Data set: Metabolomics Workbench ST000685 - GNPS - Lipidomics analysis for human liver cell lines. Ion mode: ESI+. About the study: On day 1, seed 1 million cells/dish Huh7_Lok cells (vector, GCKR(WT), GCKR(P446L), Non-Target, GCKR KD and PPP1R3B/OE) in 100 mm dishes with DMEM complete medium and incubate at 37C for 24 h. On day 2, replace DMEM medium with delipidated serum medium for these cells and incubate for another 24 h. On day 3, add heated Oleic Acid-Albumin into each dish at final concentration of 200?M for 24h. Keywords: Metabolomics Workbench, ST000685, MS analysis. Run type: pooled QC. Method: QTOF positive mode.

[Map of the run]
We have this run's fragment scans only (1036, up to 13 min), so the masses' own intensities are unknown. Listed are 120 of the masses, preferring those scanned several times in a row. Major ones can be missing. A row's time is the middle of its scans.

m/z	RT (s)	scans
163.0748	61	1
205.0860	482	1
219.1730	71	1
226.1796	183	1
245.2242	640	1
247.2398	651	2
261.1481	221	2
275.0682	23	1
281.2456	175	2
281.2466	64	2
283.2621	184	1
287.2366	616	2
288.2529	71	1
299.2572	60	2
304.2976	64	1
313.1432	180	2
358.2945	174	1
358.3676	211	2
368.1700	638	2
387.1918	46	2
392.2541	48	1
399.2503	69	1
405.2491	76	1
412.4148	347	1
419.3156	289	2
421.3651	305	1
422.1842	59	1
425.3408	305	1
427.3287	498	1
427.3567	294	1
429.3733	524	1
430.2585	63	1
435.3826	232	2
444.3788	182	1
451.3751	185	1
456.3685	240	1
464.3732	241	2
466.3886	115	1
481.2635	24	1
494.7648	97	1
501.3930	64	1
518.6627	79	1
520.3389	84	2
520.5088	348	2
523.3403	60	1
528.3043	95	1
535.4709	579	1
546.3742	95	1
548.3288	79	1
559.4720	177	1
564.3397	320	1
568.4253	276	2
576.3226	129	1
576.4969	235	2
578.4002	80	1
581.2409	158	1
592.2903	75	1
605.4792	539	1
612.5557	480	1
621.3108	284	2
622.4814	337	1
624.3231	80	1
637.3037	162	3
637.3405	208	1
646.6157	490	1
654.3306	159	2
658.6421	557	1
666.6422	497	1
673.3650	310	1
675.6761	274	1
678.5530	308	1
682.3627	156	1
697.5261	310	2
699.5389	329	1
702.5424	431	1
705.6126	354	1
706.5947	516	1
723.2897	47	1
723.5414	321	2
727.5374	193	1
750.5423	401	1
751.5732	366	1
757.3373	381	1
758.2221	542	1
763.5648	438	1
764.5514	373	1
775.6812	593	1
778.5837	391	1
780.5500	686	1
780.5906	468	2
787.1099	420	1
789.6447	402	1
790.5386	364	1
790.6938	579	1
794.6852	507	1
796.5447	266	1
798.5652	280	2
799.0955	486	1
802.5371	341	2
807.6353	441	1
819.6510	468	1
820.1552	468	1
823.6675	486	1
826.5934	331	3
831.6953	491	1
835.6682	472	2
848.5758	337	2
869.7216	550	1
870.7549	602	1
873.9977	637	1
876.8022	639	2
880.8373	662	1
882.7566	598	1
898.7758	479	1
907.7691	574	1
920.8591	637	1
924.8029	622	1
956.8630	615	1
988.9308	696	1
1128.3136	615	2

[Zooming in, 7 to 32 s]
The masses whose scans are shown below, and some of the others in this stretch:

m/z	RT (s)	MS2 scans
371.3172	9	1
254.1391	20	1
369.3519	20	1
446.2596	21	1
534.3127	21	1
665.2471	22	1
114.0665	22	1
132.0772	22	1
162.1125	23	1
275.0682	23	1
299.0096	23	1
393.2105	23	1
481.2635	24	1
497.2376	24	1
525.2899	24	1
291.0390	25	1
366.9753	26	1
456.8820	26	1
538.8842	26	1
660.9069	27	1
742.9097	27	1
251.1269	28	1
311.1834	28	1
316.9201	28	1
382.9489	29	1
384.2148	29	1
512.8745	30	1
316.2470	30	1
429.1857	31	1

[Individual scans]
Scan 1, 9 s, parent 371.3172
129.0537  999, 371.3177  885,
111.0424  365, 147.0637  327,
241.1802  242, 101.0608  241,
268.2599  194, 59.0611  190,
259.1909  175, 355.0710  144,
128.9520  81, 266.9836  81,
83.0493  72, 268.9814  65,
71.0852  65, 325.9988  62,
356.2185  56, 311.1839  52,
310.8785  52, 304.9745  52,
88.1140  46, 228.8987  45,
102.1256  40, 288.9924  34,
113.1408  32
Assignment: Best ion formula, uncertain: C22H43O4+. This spectrum alone may not be enough to confirm it.

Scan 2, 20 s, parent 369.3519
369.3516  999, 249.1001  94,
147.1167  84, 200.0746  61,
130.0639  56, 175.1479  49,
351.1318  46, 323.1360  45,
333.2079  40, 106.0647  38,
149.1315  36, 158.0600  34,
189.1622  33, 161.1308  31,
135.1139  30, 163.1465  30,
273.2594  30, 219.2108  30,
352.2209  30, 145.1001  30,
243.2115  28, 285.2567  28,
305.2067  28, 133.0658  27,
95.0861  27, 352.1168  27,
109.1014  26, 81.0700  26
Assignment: Best ion formula, uncertain: C27H45+.

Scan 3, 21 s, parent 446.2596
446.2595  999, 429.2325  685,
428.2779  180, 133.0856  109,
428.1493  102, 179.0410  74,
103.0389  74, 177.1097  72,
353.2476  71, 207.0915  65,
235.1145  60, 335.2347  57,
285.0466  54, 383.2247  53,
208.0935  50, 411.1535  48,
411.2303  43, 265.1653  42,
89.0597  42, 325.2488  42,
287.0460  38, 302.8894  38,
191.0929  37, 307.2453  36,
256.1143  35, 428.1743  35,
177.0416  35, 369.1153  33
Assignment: Mass differences fit NH3 to 429.2325. Small ions: 103.0389 C4H7O3+, 89.0597 C4H9O2+.

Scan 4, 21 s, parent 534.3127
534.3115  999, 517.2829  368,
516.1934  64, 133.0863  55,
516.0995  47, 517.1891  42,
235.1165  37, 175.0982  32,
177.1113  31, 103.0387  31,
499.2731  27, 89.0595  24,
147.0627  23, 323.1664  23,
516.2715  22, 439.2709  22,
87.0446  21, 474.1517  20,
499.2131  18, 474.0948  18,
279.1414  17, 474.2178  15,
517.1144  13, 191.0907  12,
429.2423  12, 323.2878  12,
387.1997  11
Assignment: Mass differences fit NH3 to 517.2829. Small ions: 133.0863 C6H13O3+, 103.0387 C4H7O3+, 89.0595 C4H9O2+, 87.0446 C4H7O2+.

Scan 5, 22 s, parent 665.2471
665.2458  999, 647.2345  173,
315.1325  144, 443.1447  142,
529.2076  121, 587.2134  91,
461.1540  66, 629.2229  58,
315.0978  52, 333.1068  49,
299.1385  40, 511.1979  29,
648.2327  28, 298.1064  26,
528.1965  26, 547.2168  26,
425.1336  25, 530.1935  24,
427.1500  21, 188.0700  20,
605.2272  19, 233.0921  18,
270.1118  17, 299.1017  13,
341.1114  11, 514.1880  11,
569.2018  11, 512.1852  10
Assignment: Tentative formulas, best first: C36H38N2NaO9+ 0.08. Mass differences fit H2O to 647.2345, 2 H2O to 629.2229, C2H4O2 to 605.2272.

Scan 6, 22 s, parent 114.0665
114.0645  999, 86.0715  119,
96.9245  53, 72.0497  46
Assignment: Ion C4H8N3O+, likely [M+H]+ of C4H7N3O; structure open.
Peak assignments:
  m/z 86.0715 C3H8N3+
Structure candidates for C4H7N3O [M+H]+, most likely first:
  Creatinine, CN1CC(=O)NC1=N (0.27)
  something else (0.73)

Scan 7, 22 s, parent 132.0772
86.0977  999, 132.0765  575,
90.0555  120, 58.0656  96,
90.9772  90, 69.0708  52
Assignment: Best ion formula, uncertain: C4H10N3O2+.

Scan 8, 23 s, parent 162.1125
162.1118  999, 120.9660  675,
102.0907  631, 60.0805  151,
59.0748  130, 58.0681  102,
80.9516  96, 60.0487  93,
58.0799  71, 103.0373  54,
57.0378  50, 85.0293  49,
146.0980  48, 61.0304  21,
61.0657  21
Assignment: Ion formula C7H16NO3+; adduct and structure open.

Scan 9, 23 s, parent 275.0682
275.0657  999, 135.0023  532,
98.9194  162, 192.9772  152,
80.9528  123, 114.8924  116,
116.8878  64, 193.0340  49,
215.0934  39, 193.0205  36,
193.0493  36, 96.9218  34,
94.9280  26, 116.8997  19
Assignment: Best ion formula, uncertain: C13H16KO4+. This ion alone may not settle the call.

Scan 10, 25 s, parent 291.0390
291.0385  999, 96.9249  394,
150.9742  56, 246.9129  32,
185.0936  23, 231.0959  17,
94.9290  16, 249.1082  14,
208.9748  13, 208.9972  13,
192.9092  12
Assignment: Reads as inorganic or metal-containing ion.

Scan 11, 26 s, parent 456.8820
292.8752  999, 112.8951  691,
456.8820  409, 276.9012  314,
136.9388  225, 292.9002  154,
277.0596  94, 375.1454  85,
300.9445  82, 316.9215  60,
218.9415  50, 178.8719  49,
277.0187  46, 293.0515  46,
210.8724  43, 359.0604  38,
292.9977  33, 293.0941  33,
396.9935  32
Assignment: Reads as inorganic or metal-containing ion.

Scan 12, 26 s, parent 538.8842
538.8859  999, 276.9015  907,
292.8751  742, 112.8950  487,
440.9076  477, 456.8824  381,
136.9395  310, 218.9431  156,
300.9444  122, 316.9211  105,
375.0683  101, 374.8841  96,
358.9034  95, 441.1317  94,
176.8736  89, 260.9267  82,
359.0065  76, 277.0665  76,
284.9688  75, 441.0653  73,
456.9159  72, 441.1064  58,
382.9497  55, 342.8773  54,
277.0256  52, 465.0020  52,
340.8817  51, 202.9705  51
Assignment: Reads as inorganic or metal-containing ion.

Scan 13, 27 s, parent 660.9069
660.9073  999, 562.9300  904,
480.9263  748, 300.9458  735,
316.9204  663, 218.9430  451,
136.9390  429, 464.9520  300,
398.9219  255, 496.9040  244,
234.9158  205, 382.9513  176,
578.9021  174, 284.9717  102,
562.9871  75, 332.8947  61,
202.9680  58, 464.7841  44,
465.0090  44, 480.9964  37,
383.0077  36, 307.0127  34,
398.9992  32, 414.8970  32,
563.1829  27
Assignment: Reads as inorganic or metal-containing ion.

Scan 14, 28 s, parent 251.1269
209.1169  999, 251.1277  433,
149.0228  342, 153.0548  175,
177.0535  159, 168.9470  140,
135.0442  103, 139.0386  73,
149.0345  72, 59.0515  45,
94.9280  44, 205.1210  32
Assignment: Ion C14H19O4+, likely [M+H]+ of C14H18O4; structure open.
Peak assignments:
  m/z 251.1277 C14H19O4+ precursor
  m/z 209.1169 C12H17O3+
  m/z 177.0535 C10H9O3+
  m/z 153.0548 C8H9O3+
  m/z 149.0228 C8H5O3+
  m/z 139.0386 C7H7O3+
  m/z 135.0442 C8H7O2+

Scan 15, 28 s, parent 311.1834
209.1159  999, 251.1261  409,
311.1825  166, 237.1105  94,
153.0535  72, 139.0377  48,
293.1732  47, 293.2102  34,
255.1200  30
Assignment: Ion C17H27O5+, likely [M+H]+ of C17H26O5; structure open. This scan alone may not settle the call.
Peak assignments:
  m/z 311.1825 C17H27O5+ precursor
  m/z 293.1732 C17H25O4+
  m/z 251.1261 C14H19O4+
  m/z 237.1105 C13H17O4+
  m/z 209.1159 C12H17O3+
  m/z 153.0535 C8H9O3+
  m/z 139.0377 C7H7O3+

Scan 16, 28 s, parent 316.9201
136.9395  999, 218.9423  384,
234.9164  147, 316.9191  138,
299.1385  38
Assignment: Likely salt cluster ion: C4H9O8PNaK2+.

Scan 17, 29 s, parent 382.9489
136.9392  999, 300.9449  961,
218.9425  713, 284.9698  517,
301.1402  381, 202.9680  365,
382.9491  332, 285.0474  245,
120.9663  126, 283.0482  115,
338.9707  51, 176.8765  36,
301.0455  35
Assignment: Reads as inorganic or metal-containing ion.

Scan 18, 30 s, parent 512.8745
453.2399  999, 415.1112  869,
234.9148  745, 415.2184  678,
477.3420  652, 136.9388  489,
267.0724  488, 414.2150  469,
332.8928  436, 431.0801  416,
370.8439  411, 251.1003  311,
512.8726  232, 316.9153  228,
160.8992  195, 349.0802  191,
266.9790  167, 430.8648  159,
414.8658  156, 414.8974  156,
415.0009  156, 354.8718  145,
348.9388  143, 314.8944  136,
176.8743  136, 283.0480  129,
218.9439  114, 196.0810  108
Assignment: Reads as inorganic or metal-containing ion. This scan alone may not settle the call.

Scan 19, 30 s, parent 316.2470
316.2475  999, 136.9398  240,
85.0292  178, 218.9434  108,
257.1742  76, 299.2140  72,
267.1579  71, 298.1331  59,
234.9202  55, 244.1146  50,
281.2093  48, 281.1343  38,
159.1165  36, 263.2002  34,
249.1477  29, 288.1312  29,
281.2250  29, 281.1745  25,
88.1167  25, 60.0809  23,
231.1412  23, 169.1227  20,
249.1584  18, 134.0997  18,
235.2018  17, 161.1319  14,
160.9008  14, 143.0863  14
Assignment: Level 3: CAR 10:0 | C17H33NO4 | [M+H]+. Branching and the place of the chain on the backbone are not determined.
Peak assignments:
  m/z 316.2475 C17H34NO4+ precursor
  m/z 281.2093 C17H29O3+
  m/z 263.2002 C17H27O2+
  m/z 257.1742 C14H25O4+
  m/z 169.1227 C10H17O2+
  m/z 161.1319 C12H17+
  m/z 159.1165 C12H15+
  m/z 85.0292 C4H5O2+
  m/z 60.0809 C3H10N+

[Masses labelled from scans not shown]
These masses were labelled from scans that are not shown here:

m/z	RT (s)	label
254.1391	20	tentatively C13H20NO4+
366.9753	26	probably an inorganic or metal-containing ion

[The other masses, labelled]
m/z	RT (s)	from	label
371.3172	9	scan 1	tentatively C22H43O4+
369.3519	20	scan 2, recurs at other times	tentatively C27H45+ (perhaps background, or a peak's tail)
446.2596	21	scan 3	unknown
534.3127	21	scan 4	unknown
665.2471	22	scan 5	unknown
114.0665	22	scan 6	probably C4H7N3O [M+H]+
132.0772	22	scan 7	tentatively C4H10N3O2+
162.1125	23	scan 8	probably C7H16NO3+
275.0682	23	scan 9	tentatively C13H16KO4+
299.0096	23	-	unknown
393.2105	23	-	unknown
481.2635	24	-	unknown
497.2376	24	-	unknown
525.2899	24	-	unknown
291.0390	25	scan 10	probably an inorganic or metal-containing ion
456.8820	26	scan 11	probably an inorganic or metal-containing ion
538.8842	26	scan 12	probably an inorganic or metal-containing ion
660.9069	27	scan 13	probably an inorganic or metal-containing ion
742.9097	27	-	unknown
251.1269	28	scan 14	probably C14H18O4 [M+H]+
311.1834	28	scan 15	probably C17H26O5 [M+H]+
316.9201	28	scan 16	probably a salt cluster ion
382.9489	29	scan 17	probably an inorganic or metal-containing ion
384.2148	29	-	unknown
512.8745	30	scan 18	probably an inorganic or metal-containing ion
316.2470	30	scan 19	CAR 10:0, C17H33NO4 [M+H]+
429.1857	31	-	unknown